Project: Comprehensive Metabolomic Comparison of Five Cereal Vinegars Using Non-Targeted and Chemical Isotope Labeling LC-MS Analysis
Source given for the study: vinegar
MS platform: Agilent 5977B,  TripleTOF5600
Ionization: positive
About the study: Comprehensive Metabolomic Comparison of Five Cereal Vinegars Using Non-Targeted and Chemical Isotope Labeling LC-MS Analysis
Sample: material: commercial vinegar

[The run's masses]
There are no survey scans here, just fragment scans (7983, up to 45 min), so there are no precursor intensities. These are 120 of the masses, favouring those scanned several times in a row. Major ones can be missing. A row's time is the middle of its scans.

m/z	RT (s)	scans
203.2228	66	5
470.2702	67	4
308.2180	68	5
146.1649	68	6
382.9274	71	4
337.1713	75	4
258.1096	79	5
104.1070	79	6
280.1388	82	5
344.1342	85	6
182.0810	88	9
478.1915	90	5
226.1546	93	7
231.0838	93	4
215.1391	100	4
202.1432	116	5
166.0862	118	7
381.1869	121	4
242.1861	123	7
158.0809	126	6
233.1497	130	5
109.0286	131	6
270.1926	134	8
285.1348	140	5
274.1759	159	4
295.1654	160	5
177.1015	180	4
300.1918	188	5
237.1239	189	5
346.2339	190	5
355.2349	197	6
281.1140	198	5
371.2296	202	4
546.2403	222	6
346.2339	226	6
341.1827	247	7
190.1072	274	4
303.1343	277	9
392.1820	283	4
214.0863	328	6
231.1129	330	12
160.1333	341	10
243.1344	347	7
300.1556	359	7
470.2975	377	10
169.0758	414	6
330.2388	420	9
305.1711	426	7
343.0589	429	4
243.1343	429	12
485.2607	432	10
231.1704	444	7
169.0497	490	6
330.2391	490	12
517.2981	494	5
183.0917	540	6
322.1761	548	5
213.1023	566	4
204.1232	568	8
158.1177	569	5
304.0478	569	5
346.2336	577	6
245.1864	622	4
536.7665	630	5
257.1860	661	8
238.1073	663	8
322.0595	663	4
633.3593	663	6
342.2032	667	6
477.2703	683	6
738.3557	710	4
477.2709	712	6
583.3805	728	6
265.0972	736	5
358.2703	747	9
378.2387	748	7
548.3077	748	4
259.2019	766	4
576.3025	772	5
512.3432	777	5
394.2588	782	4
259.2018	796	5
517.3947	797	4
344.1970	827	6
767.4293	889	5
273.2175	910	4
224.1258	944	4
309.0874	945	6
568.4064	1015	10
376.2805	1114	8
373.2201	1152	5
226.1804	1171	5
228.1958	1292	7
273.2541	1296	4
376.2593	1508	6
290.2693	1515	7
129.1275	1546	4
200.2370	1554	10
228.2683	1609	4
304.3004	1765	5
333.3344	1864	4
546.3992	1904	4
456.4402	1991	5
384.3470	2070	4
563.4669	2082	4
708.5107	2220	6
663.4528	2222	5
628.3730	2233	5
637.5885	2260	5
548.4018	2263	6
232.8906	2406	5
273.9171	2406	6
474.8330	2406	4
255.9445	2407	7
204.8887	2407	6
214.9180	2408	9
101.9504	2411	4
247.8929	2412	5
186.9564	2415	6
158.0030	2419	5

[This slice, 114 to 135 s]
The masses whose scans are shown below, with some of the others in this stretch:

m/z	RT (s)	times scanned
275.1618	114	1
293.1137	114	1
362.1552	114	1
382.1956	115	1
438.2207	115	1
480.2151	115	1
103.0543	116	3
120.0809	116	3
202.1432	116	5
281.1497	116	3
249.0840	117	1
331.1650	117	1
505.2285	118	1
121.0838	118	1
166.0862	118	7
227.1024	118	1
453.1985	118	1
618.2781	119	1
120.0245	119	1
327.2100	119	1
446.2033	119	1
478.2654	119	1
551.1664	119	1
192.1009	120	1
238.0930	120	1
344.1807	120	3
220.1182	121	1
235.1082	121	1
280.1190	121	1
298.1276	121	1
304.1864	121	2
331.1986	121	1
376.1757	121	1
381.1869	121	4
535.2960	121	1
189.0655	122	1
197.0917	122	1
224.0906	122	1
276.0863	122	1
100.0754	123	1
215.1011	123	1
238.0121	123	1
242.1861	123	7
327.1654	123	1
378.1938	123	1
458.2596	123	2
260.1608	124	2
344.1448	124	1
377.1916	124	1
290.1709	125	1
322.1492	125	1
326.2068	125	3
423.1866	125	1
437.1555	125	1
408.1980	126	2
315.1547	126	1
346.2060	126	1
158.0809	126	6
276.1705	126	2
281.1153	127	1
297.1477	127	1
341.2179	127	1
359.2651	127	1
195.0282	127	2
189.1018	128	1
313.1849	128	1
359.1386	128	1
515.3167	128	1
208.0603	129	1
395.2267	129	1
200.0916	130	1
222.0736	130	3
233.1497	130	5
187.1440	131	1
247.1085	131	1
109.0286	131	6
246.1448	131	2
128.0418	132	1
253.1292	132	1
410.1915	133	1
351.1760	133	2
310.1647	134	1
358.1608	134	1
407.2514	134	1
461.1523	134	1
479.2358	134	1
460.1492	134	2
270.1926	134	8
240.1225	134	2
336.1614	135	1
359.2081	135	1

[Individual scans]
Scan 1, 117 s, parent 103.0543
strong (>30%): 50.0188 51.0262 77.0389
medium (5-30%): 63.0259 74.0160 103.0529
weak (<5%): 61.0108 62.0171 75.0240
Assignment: Composition C8H7+; not identified further. May be an in-source fragment. Much of the strong signal is not assigned to this ion.

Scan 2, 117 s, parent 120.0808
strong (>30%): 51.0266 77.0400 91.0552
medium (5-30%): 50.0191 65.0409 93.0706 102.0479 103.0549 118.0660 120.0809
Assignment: Composition C8H10N+; not identified further. Another ion of the same compound would help confirm this.

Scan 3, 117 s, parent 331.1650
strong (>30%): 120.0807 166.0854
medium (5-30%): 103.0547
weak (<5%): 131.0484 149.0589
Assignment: Composition C18H23N2O4+; not identified further. Estimated probability 1.00. Class: Carboxylic acids and derivatives.
Assigned peaks: m/z 103.0547 C8H7+ | m/z 120.0807 C8H10N+ | m/z 166.0854 C9H12NO2+ (loss of C9H11NO2)

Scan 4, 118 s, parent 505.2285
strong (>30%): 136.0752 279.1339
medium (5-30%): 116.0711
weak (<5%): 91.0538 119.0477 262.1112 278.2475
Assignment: C24H33N4O8+; most likely C24H32N4O8 as [M+H]+. No structure assigned. Estimated probability 0.88.
Assigned peaks: m/z 116.0711 C5H10NO2+ | m/z 136.0752 C8H10NO+ | m/z 279.1339 C14H19N2O4+

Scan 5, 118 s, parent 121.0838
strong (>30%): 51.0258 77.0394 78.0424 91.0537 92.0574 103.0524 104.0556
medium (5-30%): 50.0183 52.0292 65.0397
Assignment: Composition C8H10N+; not identified further. The selected precursor is its M+1 isotope peak.

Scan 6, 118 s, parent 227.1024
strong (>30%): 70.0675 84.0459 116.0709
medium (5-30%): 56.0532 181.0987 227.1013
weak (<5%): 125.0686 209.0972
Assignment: Composition C10H15N2O4+; not identified further. Another ion of the same compound would help confirm this. Much of the strong signal is not assigned to this ion.

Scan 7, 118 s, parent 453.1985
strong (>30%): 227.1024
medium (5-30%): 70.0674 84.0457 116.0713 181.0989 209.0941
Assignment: Composition C20H29N4O8+; not identified further. Estimated probability 0.93.
Assigned peaks: m/z 84.0457 C4H6NO+ | m/z 116.0713 C5H10NO2+ | m/z 181.0989 C9H13N2O2+ | m/z 209.0941 C10H13N2O3+ | m/z 227.1024 C10H15N2O4+

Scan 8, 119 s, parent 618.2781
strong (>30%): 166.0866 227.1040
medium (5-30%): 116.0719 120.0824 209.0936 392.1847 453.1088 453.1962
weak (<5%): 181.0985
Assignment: C29H40N5O10+; most likely C29H39N5O10 as [M+H]+. No structure assigned. Estimated probability 0.95. Class: Polypeptides.
Assigned peaks: m/z 116.0719 C5H10NO2+ | m/z 166.0866 C9H12NO2+ | m/z 181.0985 C9H13N2O2+ | m/z 209.0936 C10H13N2O3+ | m/z 227.1040 C10H15N2O4+
Candidates for C29H39N5O10 [M+H]+, with the chance of each: NC(CCC(=O)O)C(=O)N1CCCC1C(=O)N1CCCC1C(=O)NC(CCC(=O)O)C(=O)NC(Cc1ccccc1)C(=O)O (in silico) 0.17 | none of these 0.83

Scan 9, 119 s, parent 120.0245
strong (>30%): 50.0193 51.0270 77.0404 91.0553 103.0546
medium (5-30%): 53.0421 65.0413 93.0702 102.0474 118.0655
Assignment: Formula: undetermined. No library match.

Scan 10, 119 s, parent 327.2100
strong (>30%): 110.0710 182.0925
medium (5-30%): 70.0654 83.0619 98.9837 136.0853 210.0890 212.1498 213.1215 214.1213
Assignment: C16H28N3O4+; most likely C16H27N3O4 as [M+H]+. No structure assigned. Estimated probability 0.88. Class: Polypeptides. The selected precursor is its M+1 isotope peak.

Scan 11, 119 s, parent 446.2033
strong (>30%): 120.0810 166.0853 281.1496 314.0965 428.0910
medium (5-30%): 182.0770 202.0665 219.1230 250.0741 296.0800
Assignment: Small ions: 120.0810 C8H10N+. Often a marker: 120.0810 (phenylalanine immonium); isomers are possible. Formula: undetermined. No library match.

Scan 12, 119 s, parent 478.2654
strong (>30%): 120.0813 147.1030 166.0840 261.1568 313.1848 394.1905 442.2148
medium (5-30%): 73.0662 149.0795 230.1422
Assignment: Small ions: 120.0813 C8H10N+. Often a marker: 120.0813 (phenylalanine immonium); isomers are possible. Formula: undetermined. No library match.

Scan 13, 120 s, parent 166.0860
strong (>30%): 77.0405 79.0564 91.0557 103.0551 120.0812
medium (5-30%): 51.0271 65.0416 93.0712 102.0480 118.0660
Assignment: [M+H]+, C9H11NO2, NC(Cc1ccccc1)C(=O)O, Phenylalanine [level 2]. Belongs to Organic acids and derivatives > Carboxylic acids and derivatives.
Assigned peaks: m/z 93.0712 C7H9+ (piece *Cc1ccccc1) | m/z 103.0551 C8H7+ (loss of CH5NO2) | m/z 118.0660 C8H8N+ (loss of CH4O2) | m/z 120.0812 C8H10N+ phenylalanine immonium

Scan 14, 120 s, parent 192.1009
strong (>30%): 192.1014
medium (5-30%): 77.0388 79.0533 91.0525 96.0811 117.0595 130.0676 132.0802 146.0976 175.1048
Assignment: Composition C11H14NO2+; not identified further.

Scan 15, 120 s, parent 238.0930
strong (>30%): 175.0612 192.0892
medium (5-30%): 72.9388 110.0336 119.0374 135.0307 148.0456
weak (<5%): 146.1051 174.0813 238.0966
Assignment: C9H12N5O3+; most likely C9H11N5O3 as [M+H]+. No structure assigned. Estimated probability 0.97. Class: Imidazopyrimidines.
Assigned peaks: m/z 135.0307 C5H3N4O+ (loss of C4H9NO2) | m/z 175.0612 C8H7N4O+ (loss of CH5NO2) | m/z 192.0892 C8H10N5O+ (loss of CH2O2) | m/z 238.0966 precursor
Candidates for C9H11N5O3 [M+H]+, with the chance of each: 2-[(6-oxo-1,7-dihydropurin-2-yl)amino]butanoic acid, CCC(Nc1nc2nc[nH]c2c(=O)[nH]1)C(=O)O 0.45 | Sepiapterin, CC(O)C(=O)C1=Nc2c([nH]c(N)nc2=O)NC1 0.10 | CC1(O)Nc2nc3nc[nH]c3c(=O)n2C1(C)O 0.06 | none of these 0.39

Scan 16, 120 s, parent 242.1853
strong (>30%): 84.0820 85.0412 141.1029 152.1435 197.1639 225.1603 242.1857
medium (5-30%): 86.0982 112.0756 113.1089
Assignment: C12H24N3O2+; most likely C12H23N3O2 as [M+H]+. No structure assigned. Estimated probability 0.72.
Assigned peaks: m/z 84.0820 C5H10N+ (loss of C7H14N2O2) | m/z 112.0756 C6H10NO+ (loss of C6H14N2O) | m/z 141.1029 C7H13N2O+ (loss of C5H11NO) | m/z 152.1435 C10H18N+ (loss of C2H6N2O2) | m/z 197.1639 C11H21N2O+ (loss of CH3NO) | m/z 225.1603 C12H21N2O2+ (loss of NH3) | m/z 242.1857 precursor
Candidates for C12H23N3O2 [M+H]+, with the chance of each: 3-(4-aminobutyl)-6-(2-methylpropyl)piperazine-2,5-dione, CC(C)CC1NC(=O)C(CCCCN)NC1=O 0.40 | 3-(4-aminobutyl)-6-[(2S)-butan-2-yl]piperazine-2,5-dione, CCC(C)C1NC(=O)C(CCCCN)NC1=O (in silico) 0.10 | none of these 0.50

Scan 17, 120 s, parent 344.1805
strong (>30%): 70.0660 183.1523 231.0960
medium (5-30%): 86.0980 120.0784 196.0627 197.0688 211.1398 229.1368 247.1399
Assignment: Composition C15H26N3O6+; not identified further. A better scan would help confirm this.

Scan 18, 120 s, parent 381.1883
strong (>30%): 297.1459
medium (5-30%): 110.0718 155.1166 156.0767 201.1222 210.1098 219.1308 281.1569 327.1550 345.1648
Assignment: C15H29N2O9+; most likely C15H28N2O9 as [M+H]+. No structure assigned. A better scan would help confirm this. Estimated probability 0.74.
Assigned peaks: m/z 297.1459 C14H21N2O5+ | m/z 327.1550 C15H23N2O6+ (loss of 3 H2O) | m/z 345.1648 C15H25N2O7+ (loss of 2 H2O)

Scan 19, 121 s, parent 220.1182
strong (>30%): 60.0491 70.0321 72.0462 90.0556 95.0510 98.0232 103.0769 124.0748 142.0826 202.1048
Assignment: Tentatively pantothenic acid, CC(C)(CO)C(O)C(=O)NCCC(=O)O (C9H17NO5, [M+H]+). Much of the strong signal is not assigned to this ion.

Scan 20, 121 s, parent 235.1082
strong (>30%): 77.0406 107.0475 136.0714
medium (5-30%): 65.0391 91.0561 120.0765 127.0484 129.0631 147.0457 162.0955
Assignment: Tentative composition C12H15N2O3+. This spectrum alone may not be enough to confirm it. Much of the strong signal is not assigned to this ion.

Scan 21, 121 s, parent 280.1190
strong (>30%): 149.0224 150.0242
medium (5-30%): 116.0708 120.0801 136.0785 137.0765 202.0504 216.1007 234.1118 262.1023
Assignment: Tentative composition C14H18NO5+.

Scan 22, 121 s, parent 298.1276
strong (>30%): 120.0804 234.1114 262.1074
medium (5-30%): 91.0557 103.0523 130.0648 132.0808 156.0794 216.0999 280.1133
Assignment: C14H20NO6+; most likely C14H19NO6 as [M+H]+. No structure assigned. Estimated probability 0.92. Class: Carboxylic acids and derivatives.
Assigned peaks: m/z 120.0804 C8H10N+ (loss of C6H10O6) | m/z 130.0648 C9H8N+ (loss of C5H12O6) | m/z 132.0808 C9H10N+ (loss of C5H10O6) | m/z 234.1114 C13H16NO3+ (loss of CH2O2 + H2O) | m/z 262.1074 C14H16NO4+ (loss of 2 H2O)
Candidates for C14H19NO6 [M+H]+, with the chance of each: O=C(O)C(Cc1ccccc1)NCC1(O)OCC(O)C1O 0.24 | O=C(O)C(Cc1ccccc1)NCC(=O)C(O)C(O)CO 0.19 | none of these 0.57

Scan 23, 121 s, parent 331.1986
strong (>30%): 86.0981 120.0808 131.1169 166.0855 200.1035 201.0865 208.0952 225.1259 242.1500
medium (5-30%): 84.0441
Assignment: C14H27N4O5+; most likely C14H26N4O5 as [M+H]+. No structure assigned. Estimated probability 0.93.
Assigned peaks: m/z 84.0441 C4H6NO+ | m/z 120.0808 C8H10N+ | m/z 200.1035 C8H14N3O3+ (loss of C6H13NO2) | m/z 201.0865 C8H13N2O4+ (loss of C6H14N2O) | m/z 242.1500 C11H20N3O3+ (loss of C3H7NO2)
Candidates for C14H26N4O5 [M+H]+, with the chance of each: Leu-Gln-Ala, CC(C)CC(N)C(=O)NC(CCC(N)=O)C(=O)NC(C)C(=O)O 0.16 | Ile-Gln-Ala, CCC(C)C(N)C(=O)NC(CCC(N)=O)C(=O)NC(C)C(=O)O 0.13 | none of these 0.71

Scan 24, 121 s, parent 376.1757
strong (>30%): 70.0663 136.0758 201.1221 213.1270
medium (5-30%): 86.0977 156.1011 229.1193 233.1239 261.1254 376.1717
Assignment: Small ions: 86.0977 C5H12N+, 70.0663 C4H8N+. Often a marker: 86.0977 (leucine or isoleucine immonium), 70.0663 (proline immonium); isomers are possible. Formula: undetermined. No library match.

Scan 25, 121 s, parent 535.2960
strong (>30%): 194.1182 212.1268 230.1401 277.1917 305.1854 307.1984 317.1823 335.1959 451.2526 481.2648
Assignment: Losses from the precursor: 3 H2O to 481.2648. Formula: undetermined. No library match.

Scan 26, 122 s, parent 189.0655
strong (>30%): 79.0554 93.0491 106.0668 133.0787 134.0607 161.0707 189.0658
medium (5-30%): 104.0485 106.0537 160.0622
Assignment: Composition C10H9N2O2+; not identified further. May be an in-source fragment. Estimated probability 0.93.
Assigned peaks: m/z 79.0554 C6H7+ (loss of C4H2N2O2) | m/z 104.0485 C7H6N+ (loss of C3H3NO2) | m/z 106.0537 C6H6N2+• | m/z 134.0607 C8H8NO+ (loss of C2HNO) | m/z 161.0707 C9H9N2O+ (loss of CO) | m/z 189.0658 precursor

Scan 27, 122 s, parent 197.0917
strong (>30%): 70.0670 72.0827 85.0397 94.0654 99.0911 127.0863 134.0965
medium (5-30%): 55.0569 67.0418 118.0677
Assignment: C9H13N2O3+; most likely C9H12N2O3 as [M+H]+. No structure assigned.

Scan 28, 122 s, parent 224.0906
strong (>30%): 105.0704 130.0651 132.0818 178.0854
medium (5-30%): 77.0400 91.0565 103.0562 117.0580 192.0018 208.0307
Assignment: Tentatively 2-(carboxymethylamino)-3-phenylpropanoic acid, O=C(O)CNC(Cc1ccccc1)C(=O)O (C11H13NO4, [M+H]+). Estimated probability 0.59. Class: Carboxylic acids and derivatives.
Assigned peaks: m/z 105.0704 C8H9+ (loss of C3H5NO4) | m/z 117.0580 C8H7N+• | m/z 130.0651 C9H8N+ (loss of C2H6O4) | m/z 132.0818 C9H10N+ (loss of C2H4O4) | m/z 178.0854 C10H12NO2+ (loss of CH2O2)
Candidates for C11H13NO4 [M+H]+, with the chance of each: 2-(carboxymethylamino)-3-phenylpropanoic acid, O=C(O)CNC(Cc1ccccc1)C(=O)O 0.59 | none of these 0.41

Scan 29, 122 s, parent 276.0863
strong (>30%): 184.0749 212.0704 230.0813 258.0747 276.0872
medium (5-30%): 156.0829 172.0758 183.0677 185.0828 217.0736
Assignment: Level 4: C14H13NO5 | [M+H]+.
Assigned peaks: m/z 172.0758 C11H10NO+ (loss of C3H4O4) | m/z 183.0677 C12H9NO+• | m/z 184.0749 C12H10NO+ (loss of C2H4O4) | m/z 185.0828 C12H11NO+• | m/z 212.0704 C13H10NO2+ (loss of CH2O2 + H2O) | m/z 217.0736 C12H11NO3+• | m/z 230.0813 C13H12NO3+ (loss of CH2O2) | m/z 258.0747 C14H12NO4+ (loss of H2O) | m/z 276.0872 precursor

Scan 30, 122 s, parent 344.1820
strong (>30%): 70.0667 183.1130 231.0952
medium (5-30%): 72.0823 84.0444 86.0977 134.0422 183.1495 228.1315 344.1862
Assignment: C15H26N3O6+; most likely C15H25N3O6 as [M+H]+. No structure assigned. Much of the strong signal is not assigned to this ion.

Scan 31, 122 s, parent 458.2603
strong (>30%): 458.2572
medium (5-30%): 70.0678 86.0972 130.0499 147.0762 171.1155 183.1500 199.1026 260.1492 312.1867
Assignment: Small ions: 147.0762 C5H11N2O3+, 130.0499 C5H8NO3+, 86.0972 C5H12N+. Often a marker: 86.0972 (leucine or isoleucine immonium); isomers are possible. Formula: undetermined. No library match.

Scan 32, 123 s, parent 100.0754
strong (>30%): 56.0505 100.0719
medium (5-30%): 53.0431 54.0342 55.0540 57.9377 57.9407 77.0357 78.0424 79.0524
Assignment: Losses from the precursor: CH3NO to 55.0540, C2H6O to 54.0342. Small ions: 56.0505 C3H6N+, 55.0540 C4H7+, 54.0342 C3H4N+. Formula candidates: C5H10NO+, score 0.26. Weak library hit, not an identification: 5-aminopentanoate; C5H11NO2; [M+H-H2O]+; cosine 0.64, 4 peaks.

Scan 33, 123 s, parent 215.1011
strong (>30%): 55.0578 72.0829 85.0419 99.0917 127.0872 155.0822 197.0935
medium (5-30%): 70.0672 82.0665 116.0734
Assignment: Tentative composition C9H15N2O4+. Another ion of the same compound would help confirm this. Estimated probability 0.58.
Assigned peaks: m/z 82.0665 C5H8N+ (loss of C4H7NO4) | m/z 99.0917 C5H11N2+ (loss of C4H4O4) | m/z 127.0872 C6H11N2O+ (loss of C3H4O3) | m/z 155.0822 C7H11N2O2+ (loss of C2H4O2) | m/z 197.0935 C9H13N2O3+ (loss of H2O)

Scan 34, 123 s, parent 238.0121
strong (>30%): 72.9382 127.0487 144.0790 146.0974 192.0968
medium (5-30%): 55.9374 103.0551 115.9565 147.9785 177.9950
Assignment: Formula: undetermined. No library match.

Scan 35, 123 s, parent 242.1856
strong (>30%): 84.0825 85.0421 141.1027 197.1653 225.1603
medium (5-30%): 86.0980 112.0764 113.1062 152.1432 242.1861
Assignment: C12H24N3O2+; most likely C12H23N3O2 as [M+H]+. No structure assigned. Estimated probability 0.72.
Assigned peaks: m/z 112.0764 C6H10NO+ (loss of C6H14N2O) | m/z 141.1027 C7H13N2O+ (loss of C5H11NO) | m/z 152.1432 C10H18N+ (loss of C2H6N2O2) | m/z 197.1653 C11H21N2O+ (loss of CH3NO) | m/z 225.1603 C12H21N2O2+ (loss of NH3) | m/z 242.1861 precursor
Candidates for C12H23N3O2 [M+H]+, with the chance of each: 3-(4-aminobutyl)-6-(2-methylpropyl)piperazine-2,5-dione, CC(C)CC1NC(=O)C(CCCCN)NC1=O 0.40 | 3-(4-aminobutyl)-6-[(2S)-butan-2-yl]piperazine-2,5-dione, CCC(C)C1NC(=O)C(CCCCN)NC1=O (in silico) 0.10 | none of these 0.50

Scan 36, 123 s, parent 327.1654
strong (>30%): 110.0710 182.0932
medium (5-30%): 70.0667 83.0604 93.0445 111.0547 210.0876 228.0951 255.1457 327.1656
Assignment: C14H23N4O5+; most likely C14H22N4O5 as [M+H]+. No structure assigned. Estimated probability 0.96.
Assigned peaks: m/z 83.0604 C4H7N2+ | m/z 93.0445 C5H5N2+ | m/z 110.0710 C5H8N3+ | m/z 111.0547 C5H7N2O+ | m/z 182.0932 C8H12N3O2+ (loss of C6H11NO3) | m/z 210.0876 C9H12N3O3+ (loss of C5H11NO2) | m/z 255.1457 C11H19N4O3+ (loss of C3H4O2) | m/z 327.1656 precursor
Candidates for C14H22N4O5 [M+H]+, with the chance of each: CC(O)C(=O)NC(Cc1cnc[nH]1)C(=O)NC(C(=O)O)C(C)C (in silico) 0.13 | none of these 0.87

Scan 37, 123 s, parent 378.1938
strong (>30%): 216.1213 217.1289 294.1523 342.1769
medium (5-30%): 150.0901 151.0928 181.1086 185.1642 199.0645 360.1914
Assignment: C16H29N2O8+; most likely C16H28N2O8 as [M+H]+. No structure assigned. Estimated probability 0.78. Class: Carboxylic acids and derivatives. The selected precursor is its M+1 isotope peak.

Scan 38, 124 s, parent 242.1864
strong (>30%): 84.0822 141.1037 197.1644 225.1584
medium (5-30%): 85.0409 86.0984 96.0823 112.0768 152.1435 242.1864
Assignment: Composition C12H24N3O2+; not identified further. A better scan would help confirm this.

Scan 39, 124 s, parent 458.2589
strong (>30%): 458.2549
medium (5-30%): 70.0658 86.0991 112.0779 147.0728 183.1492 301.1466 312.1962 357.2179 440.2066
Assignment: Small ions: 70.0658 C4H8N+. Often a marker: 70.0658 (proline immonium); isomers are possible. Formula: undetermined. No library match.

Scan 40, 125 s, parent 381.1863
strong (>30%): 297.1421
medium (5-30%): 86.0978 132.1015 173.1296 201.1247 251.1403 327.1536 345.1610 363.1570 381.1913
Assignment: C15H29N2O9+; most likely C15H28N2O9 as [M+H]+. No structure assigned. Estimated probability 0.87. Class: Carboxylic acids and derivatives.
Assigned peaks: m/z 132.1015 C6H14NO2+ | m/z 173.1296 C8H17N2O2+ | m/z 201.1247 C9H17N2O3+ (loss of C6H12O6) | m/z 251.1403 C13H19N2O3+ | m/z 381.1913 precursor

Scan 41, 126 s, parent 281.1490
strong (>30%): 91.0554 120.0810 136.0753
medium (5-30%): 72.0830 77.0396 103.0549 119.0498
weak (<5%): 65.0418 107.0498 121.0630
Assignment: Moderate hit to Tyrosyl-Valine, CC(C)C(NC(=O)C(N)Cc1ccc(O)cc1)C(=O)O; C14H20N2O4 as [M+H]+. The formula is firmer than the structure. (Carboxylic acids and derivatives).
Assigned peaks: m/z 91.0554 C7H7+ (loss of C7H14N2O4) | m/z 119.0498 C8H7O+ (loss of C6H14N2O3) | m/z 136.0753 C8H10NO+ (loss of C6H11NO3)

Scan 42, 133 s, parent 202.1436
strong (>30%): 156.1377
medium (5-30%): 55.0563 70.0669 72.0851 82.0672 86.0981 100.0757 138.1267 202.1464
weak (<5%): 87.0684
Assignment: C10H20NO3+; most likely C10H19NO3 as [M+H]+. No structure assigned. Estimated probability 0.95. Class: Carboxylic acids and derivatives.
Assigned peaks: m/z 100.0757 C5H10NO+ (loss of C5H10O2) | m/z 156.1377 C9H18NO+ (loss of CH2O2) | m/z 202.1464 precursor
Candidates for C10H19NO3 [M+H]+, with the chance of each: CC(=O)C(C)NC(CC(C)C)C(=O)O (in silico) 0.08 | CCC(C)C(NC(C)C(C)=O)C(=O)O (in silico) 0.07 | none of these 0.85

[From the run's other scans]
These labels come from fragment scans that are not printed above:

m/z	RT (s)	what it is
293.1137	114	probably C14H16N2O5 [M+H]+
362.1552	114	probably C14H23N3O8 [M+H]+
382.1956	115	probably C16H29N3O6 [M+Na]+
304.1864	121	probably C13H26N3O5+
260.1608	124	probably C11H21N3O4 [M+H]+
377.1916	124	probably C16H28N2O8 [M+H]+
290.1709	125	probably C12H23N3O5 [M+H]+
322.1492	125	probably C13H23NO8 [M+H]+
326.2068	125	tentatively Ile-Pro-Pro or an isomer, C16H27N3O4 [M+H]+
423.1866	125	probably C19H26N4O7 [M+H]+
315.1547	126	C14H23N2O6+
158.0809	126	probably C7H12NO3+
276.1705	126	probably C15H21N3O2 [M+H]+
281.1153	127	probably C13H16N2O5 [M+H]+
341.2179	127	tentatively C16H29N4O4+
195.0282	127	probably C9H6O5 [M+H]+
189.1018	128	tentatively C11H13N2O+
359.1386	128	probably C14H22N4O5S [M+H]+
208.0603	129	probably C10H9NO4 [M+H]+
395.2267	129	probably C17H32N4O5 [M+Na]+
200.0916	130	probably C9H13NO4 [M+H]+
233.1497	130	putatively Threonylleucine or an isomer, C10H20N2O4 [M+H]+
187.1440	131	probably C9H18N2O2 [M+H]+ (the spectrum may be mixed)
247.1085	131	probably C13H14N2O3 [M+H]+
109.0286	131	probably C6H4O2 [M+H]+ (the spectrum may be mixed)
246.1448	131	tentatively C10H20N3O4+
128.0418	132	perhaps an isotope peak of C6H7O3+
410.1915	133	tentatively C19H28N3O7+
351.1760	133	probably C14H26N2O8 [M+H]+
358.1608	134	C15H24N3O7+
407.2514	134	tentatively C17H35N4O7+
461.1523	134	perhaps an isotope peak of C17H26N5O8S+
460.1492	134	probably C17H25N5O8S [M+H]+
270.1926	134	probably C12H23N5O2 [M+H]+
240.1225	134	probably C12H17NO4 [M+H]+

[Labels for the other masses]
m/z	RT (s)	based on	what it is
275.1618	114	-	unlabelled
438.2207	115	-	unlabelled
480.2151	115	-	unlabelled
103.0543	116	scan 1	probably C8H7+ (the spectrum may be mixed)
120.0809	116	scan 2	probably C8H10N+
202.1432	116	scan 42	probably C10H19NO3 [M+H]+
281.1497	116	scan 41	tentatively Tyrosyl-Valine or an isomer, C14H20N2O4 [M+H]+
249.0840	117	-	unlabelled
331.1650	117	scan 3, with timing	probably [2M+H]+ of the molecule that gives 166.0862 (putatively Phenylalanine)
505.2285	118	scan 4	probably C24H32N4O8 [M+H]+
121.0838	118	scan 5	perhaps an isotope peak of C8H10N+
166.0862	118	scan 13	putatively Phenylalanine, C9H11NO2 [M+H]+
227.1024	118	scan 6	probably C10H15N2O4+ (the spectrum may be mixed)
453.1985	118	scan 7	C20H29N4O8+
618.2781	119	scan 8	probably C29H39N5O10 [M+H]+
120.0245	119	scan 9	unlabelled
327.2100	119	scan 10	perhaps an isotope peak of C16H28N3O4+
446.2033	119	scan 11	unlabelled
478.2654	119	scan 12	unlabelled
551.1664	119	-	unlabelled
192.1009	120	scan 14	probably C11H14NO2+
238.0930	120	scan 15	probably C9H11N5O3 [M+H]+
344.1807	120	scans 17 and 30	probably C15H25N3O6 [M+H]+ (the spectrum may be mixed)
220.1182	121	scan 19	tentatively pantothenic acid, C9H17NO5 [M+H]+ (the spectrum may be mixed)
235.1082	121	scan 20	tentatively C12H15N2O3+ (the spectrum may be mixed)
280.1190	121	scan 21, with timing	probably [M+H-H2O]+ of the molecule that gives 298.1276 (C14H19NO6)
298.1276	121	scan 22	probably C14H19NO6 [M+H]+
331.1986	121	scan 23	probably C14H26N4O5 [M+H]+
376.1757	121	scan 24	unlabelled
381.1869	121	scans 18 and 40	probably C15H28N2O9 [M+H]+
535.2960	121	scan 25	unlabelled
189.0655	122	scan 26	probably C10H9N2O2+
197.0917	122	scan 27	probably C9H12N2O3 [M+H]+
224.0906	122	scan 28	tentatively 2-(carboxymethylamino)-3-phenylpropanoic acid, C11H13NO4 [M+H]+
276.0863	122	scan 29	probably C14H13NO5 [M+H]+
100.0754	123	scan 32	unlabelled
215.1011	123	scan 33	tentatively C9H15N2O4+
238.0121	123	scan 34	unlabelled
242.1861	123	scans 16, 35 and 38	probably C12H23N3O2 [M+H]+
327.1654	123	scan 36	probably C14H22N4O5 [M+H]+
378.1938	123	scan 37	perhaps an isotope peak of C16H29N2O8+
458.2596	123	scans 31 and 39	unlabelled
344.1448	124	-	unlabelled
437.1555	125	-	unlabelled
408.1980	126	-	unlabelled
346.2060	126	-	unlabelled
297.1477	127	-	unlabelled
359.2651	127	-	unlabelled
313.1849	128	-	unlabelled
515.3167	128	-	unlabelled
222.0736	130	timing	probably [M+Na]+ of the molecule that gives 200.0916 (C9H13NO4)
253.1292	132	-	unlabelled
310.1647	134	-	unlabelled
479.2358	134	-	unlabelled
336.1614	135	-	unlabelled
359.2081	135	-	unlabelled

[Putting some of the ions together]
- At 118 s, 2 masses probably come from one molecule, putatively Phenylalanine (C9H11NO2): 166.0862 [M+H]+ and 331.1650 [2M+H]+.
- At 121 s, 2 masses probably come from one molecule, C14H19NO6: 298.1276 [M+H]+ and 280.1190 [M+H-H2O]+.
- At 130 s, 2 masses probably come from one molecule, C9H13NO4: 200.0916 [M+H]+ and 222.0736 [M+Na]+.